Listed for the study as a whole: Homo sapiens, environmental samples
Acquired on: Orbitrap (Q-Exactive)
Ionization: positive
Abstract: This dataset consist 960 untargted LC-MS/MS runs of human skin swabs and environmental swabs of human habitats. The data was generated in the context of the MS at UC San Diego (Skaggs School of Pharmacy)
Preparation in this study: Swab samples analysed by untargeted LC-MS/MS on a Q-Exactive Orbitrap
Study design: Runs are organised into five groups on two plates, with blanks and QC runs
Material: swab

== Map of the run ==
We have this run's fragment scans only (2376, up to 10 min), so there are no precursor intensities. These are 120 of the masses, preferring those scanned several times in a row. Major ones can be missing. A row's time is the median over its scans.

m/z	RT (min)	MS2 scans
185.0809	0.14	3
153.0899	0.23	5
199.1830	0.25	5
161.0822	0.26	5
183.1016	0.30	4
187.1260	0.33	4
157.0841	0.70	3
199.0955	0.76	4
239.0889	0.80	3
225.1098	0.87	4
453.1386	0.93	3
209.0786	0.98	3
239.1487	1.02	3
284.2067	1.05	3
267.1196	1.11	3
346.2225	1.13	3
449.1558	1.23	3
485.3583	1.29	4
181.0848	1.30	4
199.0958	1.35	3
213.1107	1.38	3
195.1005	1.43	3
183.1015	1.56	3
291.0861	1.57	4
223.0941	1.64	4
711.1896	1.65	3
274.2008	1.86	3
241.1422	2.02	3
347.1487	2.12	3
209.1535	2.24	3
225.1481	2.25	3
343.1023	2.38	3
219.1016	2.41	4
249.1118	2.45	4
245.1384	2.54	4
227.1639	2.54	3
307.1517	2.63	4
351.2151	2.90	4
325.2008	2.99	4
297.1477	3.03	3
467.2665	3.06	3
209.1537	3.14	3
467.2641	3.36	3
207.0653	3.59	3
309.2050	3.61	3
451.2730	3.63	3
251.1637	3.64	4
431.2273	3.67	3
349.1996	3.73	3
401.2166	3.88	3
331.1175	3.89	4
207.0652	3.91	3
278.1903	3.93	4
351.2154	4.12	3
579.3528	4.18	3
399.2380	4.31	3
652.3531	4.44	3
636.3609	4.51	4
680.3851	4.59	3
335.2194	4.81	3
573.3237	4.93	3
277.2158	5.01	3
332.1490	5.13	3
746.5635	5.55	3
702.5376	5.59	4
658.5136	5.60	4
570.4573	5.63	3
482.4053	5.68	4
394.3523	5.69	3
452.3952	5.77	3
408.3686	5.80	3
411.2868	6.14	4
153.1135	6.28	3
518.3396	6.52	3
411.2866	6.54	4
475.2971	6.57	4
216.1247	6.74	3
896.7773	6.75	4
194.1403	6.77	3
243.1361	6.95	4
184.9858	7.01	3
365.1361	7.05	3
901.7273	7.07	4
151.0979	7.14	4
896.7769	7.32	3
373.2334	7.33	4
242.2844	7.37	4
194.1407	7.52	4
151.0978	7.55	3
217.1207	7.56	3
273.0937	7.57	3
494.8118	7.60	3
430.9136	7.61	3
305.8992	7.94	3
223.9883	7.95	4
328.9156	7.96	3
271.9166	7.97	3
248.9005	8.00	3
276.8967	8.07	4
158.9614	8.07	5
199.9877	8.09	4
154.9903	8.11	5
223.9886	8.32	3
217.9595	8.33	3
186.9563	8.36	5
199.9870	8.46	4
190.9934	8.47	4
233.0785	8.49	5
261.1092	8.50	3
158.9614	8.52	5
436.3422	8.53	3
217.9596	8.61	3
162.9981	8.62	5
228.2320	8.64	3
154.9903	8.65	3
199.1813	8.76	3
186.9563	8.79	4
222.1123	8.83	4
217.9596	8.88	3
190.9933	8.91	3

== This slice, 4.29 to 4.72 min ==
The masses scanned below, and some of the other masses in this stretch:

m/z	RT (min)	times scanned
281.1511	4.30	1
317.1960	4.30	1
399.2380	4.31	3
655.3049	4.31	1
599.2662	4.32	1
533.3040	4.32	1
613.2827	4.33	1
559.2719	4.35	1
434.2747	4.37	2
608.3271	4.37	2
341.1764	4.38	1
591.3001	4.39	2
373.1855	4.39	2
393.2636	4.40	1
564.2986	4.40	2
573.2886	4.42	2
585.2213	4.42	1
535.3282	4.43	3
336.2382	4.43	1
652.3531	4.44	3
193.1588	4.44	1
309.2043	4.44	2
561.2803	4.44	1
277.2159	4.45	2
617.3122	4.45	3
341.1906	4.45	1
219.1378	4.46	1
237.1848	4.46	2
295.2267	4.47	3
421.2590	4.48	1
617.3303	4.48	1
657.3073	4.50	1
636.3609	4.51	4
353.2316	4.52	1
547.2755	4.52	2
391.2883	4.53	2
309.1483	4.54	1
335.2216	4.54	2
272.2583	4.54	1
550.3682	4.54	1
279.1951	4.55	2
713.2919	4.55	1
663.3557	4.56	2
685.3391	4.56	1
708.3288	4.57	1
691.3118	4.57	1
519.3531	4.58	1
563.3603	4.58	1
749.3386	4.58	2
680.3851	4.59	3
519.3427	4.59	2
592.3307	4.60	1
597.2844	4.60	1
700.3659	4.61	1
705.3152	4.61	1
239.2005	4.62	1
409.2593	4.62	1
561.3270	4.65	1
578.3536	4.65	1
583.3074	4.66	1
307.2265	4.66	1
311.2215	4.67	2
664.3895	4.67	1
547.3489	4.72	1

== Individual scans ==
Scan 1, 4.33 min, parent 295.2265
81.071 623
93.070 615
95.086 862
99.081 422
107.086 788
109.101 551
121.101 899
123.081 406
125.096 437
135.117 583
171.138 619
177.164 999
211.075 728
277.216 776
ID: C18H31O3+; most likely C18H30O3 as [M+H]+. No structure assigned. Estimated probability 0.92.
Peak formulas, by exact mass:
81.071 C6H9+
93.070 C7H9+
95.086 C7H11+
99.081 C6H11O+
107.086 C8H11+
109.101 C8H13+
121.101 C9H13+
135.117 C10H15+
171.138 C10H19O2+
177.164 C13H21+
277.216 C18H29O2+

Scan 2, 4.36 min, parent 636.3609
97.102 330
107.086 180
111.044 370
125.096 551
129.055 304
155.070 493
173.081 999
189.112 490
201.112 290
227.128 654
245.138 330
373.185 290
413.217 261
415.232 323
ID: C30H54NO13+; most likely C30H50O13 as [M+NH4]+. No structure assigned. This scan alone may not settle the call. Estimated probability 0.86.
Peak formulas, by exact mass:
97.102 C7H13+
107.086 C8H11+
111.044 C6H7O2+
129.055 C6H9O3+
155.070 C8H11O3+
173.081 C8H13O4+
189.112 C9H17O4+
201.112 C10H17O4+
227.128 C12H19O4+
245.138 C12H21O5+
373.185 C18H29O8+
413.217 C21H33O8+
415.232 C21H35O8+

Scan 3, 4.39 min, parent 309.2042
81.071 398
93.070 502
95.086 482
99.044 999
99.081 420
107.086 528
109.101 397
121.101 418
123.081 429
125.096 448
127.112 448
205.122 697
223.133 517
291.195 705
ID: Composition C18H29O4+; not identified further. Estimated probability 0.99.
Peak formulas, by exact mass:
81.071 C6H9+
93.070 C7H9+
95.086 C7H11+
99.044 C5H7O2+
99.081 C6H11O+
107.086 C8H11+
109.101 C8H13+
121.101 C9H13+
127.112 C8H15O+
205.122 C13H17O2+
223.133 C13H19O3+
291.195 C18H27O3+

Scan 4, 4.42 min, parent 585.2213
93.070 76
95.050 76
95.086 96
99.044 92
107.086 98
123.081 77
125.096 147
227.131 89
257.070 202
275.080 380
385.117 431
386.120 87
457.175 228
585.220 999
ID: Small ions: 107.086 C8H11+, 99.044 C5H7O2+, 95.086 C7H11+, 95.050 C6H7O+, 93.070 C7H9+.

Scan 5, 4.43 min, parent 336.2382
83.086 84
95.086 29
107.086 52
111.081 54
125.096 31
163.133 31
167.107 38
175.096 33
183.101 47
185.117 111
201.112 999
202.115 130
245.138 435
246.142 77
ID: C16H34NO6+; most likely C16H30O6 as [M+NH4]+. No structure assigned. Much of the strong signal is not assigned to this ion.

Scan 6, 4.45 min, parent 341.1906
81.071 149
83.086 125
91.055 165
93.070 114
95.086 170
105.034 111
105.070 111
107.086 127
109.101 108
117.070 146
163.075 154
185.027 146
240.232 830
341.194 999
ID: Small ions: 117.070 C9H9+, 109.101 C8H13+, 107.086 C8H11+, 105.070 C8H9+, 95.086 C7H11+, 93.070 C7H9+, 91.055 C7H7+, 83.086 C6H11+, 81.071 C6H9+.

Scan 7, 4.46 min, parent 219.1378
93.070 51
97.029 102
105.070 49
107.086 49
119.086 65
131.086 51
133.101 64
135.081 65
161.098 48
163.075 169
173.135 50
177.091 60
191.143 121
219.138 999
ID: Composition C14H19O2+; not identified further. Estimated probability 0.98.
Peak formulas, by exact mass:
93.070 C7H9+
97.029 C5H5O2+
105.070 C8H9+
107.086 C8H11+
119.086 C9H11+
131.086 C10H11+
133.101 C10H13+
163.075 C10H11O2+
177.091 C11H13O2+
191.143 C13H19O+
219.138 precursor

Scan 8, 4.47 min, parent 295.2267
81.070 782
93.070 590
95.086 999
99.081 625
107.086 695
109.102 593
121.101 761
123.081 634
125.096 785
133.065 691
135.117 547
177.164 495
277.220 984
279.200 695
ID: Small ions: 135.117 C10H15+, 121.101 C9H13+, 109.102 C8H13+, 107.086 C8H11+, 99.081 C6H11O+, 95.086 C7H11+, 93.070 C7H9+, 81.070 C6H9+.

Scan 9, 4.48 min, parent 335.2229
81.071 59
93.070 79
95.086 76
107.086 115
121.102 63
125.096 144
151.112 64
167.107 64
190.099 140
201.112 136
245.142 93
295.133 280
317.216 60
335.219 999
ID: Small ions: 121.102 C9H13+, 107.086 C8H11+, 95.086 C7H11+, 93.070 C7H9+, 81.071 C6H9+.

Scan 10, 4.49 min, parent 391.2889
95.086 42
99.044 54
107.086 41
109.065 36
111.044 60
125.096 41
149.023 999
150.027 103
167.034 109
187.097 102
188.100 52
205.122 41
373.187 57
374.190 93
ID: Small ions: 111.044 C6H7O2+, 99.044 C5H7O2+.

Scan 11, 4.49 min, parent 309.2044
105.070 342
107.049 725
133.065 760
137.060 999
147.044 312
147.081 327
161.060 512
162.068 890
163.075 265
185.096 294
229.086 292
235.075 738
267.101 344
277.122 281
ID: Tentative composition C18H29O4+. Estimated probability 0.79.
Peak formulas, by exact mass:
105.070 C8H9+
107.049 C7H7O+
133.065 C9H9O+
137.060 C8H9O2+
147.044 C9H7O2+
147.081 C10H11O+
161.060 C10H9O2+
162.068 C10H10O2+•
163.075 C10H11O2+

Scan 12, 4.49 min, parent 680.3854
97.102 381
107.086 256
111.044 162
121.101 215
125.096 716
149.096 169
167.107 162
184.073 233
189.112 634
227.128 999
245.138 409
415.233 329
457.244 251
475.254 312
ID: Tentative composition C32H58NO14+.
Peak formulas, by exact mass:
97.102 C7H13+
107.086 C8H11+
111.044 C6H7O2+
121.101 C9H13+
149.096 C10H13O+
167.107 C10H15O2+
189.112 C9H17O4+
227.128 C12H19O4+
245.138 C12H21O5+
415.233 C21H35O8+
457.244 C23H37O9+
475.254 C23H39O10+

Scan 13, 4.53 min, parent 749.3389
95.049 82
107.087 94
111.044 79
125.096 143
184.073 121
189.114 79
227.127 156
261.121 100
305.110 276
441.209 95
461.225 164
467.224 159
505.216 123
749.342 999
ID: Small ions: 95.049 C6H7O+.

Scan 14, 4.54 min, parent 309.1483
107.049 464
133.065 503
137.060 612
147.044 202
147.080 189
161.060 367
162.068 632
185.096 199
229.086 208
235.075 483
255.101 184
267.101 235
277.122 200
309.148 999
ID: Composition C20H21O3+; not identified further. Estimated probability 0.98.
Peak formulas, by exact mass:
107.049 C7H7O+
133.065 C9H9O+
137.060 C8H9O2+
147.044 C9H7O2+
147.080 C10H11O+
161.060 C10H9O2+
162.068 C10H10O2+•
185.096 C13H13O+
229.086 C14H13O3+
235.075 C16H11O2+
255.101 C16H15O3+
267.101 C17H15O3+
277.122 C19H17O2+
309.148 precursor

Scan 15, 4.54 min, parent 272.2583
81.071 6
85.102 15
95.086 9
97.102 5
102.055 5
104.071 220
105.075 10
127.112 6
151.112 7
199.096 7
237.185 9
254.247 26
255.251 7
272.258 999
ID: Composition C16H34NO2+; not identified further. Estimated probability 1.00.
Peak formulas, by exact mass:
85.102 C6H13+
95.086 C7H11+
104.071 C4H10NO2+
254.247 C16H32NO+
272.258 precursor

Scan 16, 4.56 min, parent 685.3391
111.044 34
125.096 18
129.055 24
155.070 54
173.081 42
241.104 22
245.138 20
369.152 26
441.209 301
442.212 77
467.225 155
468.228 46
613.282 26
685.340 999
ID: C32H54NaO14+; most likely C32H54O14 as [M+Na]+. No structure assigned. Another ion of the same compound would help confirm this. Estimated probability 0.89.
Peak formulas, by exact mass:
111.044 C6H7O2+
129.055 C6H9O3+
155.070 C8H11O3+
173.081 C8H13O4+
241.104 C10H18NaO5+
245.138 C12H21O5+
369.152 C16H26NaO8+
441.209 C20H34NaO9+
467.225 C22H36NaO9+
613.282 C28H46NaO13+
685.340 precursor

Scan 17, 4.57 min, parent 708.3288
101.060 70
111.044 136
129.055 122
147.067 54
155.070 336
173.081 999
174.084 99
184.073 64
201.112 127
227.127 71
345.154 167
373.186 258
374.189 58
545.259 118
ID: Small ions: 111.044 C6H7O2+, 101.060 C5H9O2+.

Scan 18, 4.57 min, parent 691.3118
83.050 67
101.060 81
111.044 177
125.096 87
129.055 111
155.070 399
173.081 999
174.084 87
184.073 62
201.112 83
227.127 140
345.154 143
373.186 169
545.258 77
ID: Tentative composition C32H51O16+. Estimated probability 0.67.
Peak formulas, by exact mass:
83.050 C5H7O+
101.060 C5H9O2+
111.044 C6H7O2+
129.055 C6H9O3+
155.070 C8H11O3+
173.081 C8H13O4+
201.112 C10H17O4+
227.127 C12H19O4+
345.154 C16H25O8+
373.186 C18H29O8+
545.258 C26H41O12+

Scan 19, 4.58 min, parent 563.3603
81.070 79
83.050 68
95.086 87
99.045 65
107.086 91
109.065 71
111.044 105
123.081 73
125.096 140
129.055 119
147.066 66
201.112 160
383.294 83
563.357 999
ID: Tentative composition C32H51O8+. This scan alone may not settle the call. Estimated probability 0.78.
Peak formulas, by exact mass:
81.070 C6H9+
83.050 C5H7O+
95.086 C7H11+
99.045 C5H7O2+
107.086 C8H11+
109.065 C7H9O+
111.044 C6H7O2+
129.055 C6H9O3+
147.066 C6H11O4+
201.112 C10H17O4+
383.294 C26H39O2+
563.357 precursor

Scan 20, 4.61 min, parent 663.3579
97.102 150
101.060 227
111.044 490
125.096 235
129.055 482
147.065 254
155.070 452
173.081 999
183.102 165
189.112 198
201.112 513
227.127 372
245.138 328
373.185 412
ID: Elutes with scan 16, and together they fit one molecule, C32H54O14, as [M+Na]+ there and [M+H]+ here. The ion is then C32H55O14+.
Peak formulas, by exact mass:
97.102 C7H13+
101.060 C5H9O2+
111.044 C6H7O2+
129.055 C6H9O3+
147.065 C6H11O4+
155.070 C8H11O3+
173.081 C8H13O4+
183.102 C10H15O3+
189.112 C9H17O4+
201.112 C10H17O4+
227.127 C12H19O4+
245.138 C12H21O5+
373.185 C18H29O8+

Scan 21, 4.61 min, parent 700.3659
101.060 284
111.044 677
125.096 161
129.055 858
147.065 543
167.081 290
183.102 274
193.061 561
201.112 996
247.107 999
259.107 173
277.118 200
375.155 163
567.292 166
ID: Small ions: 111.044 C6H7O2+, 101.060 C5H9O2+.

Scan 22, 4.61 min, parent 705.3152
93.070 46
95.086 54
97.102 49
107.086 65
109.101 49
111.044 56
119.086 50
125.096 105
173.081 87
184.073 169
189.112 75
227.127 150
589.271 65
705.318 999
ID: Small ions: 119.086 C9H11+, 111.044 C6H7O2+, 109.101 C8H13+, 107.086 C8H11+, 97.102 C7H13+, 95.086 C7H11+, 93.070 C7H9+.

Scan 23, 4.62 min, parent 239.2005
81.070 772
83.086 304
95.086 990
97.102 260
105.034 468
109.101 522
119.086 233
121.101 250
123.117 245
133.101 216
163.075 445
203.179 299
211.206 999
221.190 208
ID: Composition C15H27O2+; not identified further. Estimated probability 1.00.
Peak formulas, by exact mass:
81.070 C6H9+
83.086 C6H11+
95.086 C7H11+
97.102 C7H13+
109.101 C8H13+
119.086 C9H11+
121.101 C9H13+
123.117 C9H15+
203.179 C15H23+
211.206 C14H27O+
221.190 C15H25O+

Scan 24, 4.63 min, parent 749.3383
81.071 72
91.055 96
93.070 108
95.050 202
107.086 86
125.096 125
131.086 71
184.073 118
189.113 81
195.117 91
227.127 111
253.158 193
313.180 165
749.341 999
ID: Small ions: 131.086 C10H11+, 107.086 C8H11+, 95.050 C6H7O+, 93.070 C7H9+, 91.055 C7H7+, 81.071 C6H9+.

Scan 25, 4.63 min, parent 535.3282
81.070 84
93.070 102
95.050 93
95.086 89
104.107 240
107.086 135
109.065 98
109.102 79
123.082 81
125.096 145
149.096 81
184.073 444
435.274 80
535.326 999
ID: Small ions: 109.102 C8H13+, 109.065 C7H9O+, 107.086 C8H11+, 104.107 C5H14NO+, 95.086 C7H11+, 95.050 C6H7O+, 93.070 C7H9+, 81.070 C6H9+. Ranked ion formulas (unconfirmed): C31H43N4O4+, score 0.18.

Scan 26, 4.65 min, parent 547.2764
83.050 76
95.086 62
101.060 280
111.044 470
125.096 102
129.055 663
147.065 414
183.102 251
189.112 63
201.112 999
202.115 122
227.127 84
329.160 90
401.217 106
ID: Small ions: 111.044 C6H7O2+, 101.060 C5H9O2+, 95.086 C7H11+, 83.050 C5H7O+. Ranked ion formulas (unconfirmed): C26H43O12+, score 0.41.

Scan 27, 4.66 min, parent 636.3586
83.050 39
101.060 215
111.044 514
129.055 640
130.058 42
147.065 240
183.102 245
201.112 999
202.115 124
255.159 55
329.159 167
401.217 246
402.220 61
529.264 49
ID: C30H54NO13+; most likely C30H50O13 as [M+NH4]+. No structure assigned. Estimated probability 0.95.
Peak formulas, by exact mass:
101.060 C5H9O2+
111.044 C6H7O2+
129.055 C6H9O3+
147.065 C6H11O4+
183.102 C10H15O3+
201.112 C10H17O4+
255.159 C14H23O4+
329.159 C16H25O7+
401.217 C20H33O8+
Chance of each structure for C30H50O13 [M+NH4]+:
O=C(O)CCCCC(=O)OCCCCOC(=O)CCCCC(=O)OCCCCOC(=O)CCCCC(=O)OCCCCO (in silico) (19%)
other (81%)

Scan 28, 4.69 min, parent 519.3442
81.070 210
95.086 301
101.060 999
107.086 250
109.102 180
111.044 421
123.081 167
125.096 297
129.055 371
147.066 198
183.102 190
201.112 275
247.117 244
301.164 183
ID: Ranked ion formulas (unconfirmed): C27H52O7P+, score 0.53; C29H47N2O6+, score 0.18. If right, neutral C27H51O7P, [M+H]+. Under C27H52O7P+: fragment formulas: 201.112 C10H17O4+, 183.102 C10H15O3+, 147.066 C6H11O4+, 129.055 C6H9O3+, 111.044 C6H7O2+, 109.102 C8H13+, 107.086 C8H11+, 101.060 C5H9O2+, 95.086 C7H11+, 81.070 C6H9+.

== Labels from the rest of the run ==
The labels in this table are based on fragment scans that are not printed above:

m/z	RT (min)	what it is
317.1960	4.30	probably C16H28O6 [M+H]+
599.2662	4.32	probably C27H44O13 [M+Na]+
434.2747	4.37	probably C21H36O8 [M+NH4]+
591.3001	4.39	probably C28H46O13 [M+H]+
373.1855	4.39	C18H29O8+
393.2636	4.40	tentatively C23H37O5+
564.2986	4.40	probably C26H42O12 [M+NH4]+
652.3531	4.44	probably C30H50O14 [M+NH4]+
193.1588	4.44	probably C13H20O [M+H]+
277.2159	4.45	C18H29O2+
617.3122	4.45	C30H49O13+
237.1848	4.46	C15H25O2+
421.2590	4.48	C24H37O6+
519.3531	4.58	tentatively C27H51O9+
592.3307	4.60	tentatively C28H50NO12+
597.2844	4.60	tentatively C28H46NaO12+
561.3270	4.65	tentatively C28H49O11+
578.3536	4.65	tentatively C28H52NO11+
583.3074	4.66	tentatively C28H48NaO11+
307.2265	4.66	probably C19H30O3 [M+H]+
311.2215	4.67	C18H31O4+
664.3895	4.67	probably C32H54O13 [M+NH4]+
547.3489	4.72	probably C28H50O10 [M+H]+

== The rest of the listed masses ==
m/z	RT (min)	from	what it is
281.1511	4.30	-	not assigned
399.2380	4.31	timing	probably [M+H-H2O]+ of the molecule that gives 434.2747 (C21H36O8)
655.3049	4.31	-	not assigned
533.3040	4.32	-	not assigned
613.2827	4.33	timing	probably [M+Na]+ of the molecule that gives 591.3001 (C28H46O13)
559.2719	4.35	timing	probably [M+H-H2O]+ of the molecule that gives 599.2662 (C27H44O13)
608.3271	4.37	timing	probably [M+NH4]+ of the molecule that gives 591.3001 (C28H46O13)
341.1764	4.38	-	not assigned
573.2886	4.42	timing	probably [M+H-H2O]+ of the molecule that gives 591.3001 (C28H46O13)
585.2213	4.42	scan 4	not assigned
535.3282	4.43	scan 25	not assigned
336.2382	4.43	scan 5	probably C16H30O6 [M+NH4]+ (the spectrum may be mixed)
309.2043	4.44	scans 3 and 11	C18H29O4+
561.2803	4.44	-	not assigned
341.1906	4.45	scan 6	not assigned
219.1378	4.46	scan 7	C14H19O2+
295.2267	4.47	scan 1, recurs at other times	probably C18H30O3 [M+H]+ (perhaps background, or a peak's tail)
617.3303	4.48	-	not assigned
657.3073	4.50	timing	probably [M+Na]+ of the molecule that gives 652.3531 (C30H50O14)
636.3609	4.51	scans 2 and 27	probably C30H50O13 [M+NH4]+
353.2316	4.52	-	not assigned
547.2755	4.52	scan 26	not assigned
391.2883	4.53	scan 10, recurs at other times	not assigned (perhaps background, or a peak's tail)
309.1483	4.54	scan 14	C20H21O3+
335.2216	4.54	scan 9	not assigned
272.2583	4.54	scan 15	C16H34NO2+
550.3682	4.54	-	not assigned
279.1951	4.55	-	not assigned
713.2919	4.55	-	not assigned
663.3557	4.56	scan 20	probably C32H54O14 [M+H]+
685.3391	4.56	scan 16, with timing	probably [M+Na]+ of the molecule that gives 663.3557 (C32H54O14)
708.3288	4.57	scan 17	not assigned
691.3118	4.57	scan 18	tentatively C32H51O16+
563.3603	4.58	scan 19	tentatively C32H51O8+
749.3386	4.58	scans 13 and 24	not assigned
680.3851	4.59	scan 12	tentatively C32H58NO14+
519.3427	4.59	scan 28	not assigned
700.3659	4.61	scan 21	not assigned
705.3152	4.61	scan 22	not assigned
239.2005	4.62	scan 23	C15H27O2+
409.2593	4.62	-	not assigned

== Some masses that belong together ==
- At 4.32 min, 2 masses probably come from one molecule, C27H44O13: 599.2662 [M+Na]+ and 559.2719 [M+H-H2O]+.
- At 4.37 min, 2 masses probably come from one molecule, C21H36O8: 434.2747 [M+NH4]+ and 399.2380 [M+H-H2O]+.
- At 4.39 min, 4 masses probably come from one molecule, C28H46O13: 591.3001 [M+H]+, 613.2827 [M+Na]+, 608.3271 [M+NH4]+ and 573.2886 [M+H-H2O]+.
- At 4.44 min, 2 masses probably come from one molecule, C30H50O14: 652.3531 [M+NH4]+ and 657.3073 [M+Na]+.
- At 4.56 min, 2 masses probably come from one molecule, C32H54O14: 663.3557 [M+H]+ and 685.3391 [M+Na]+.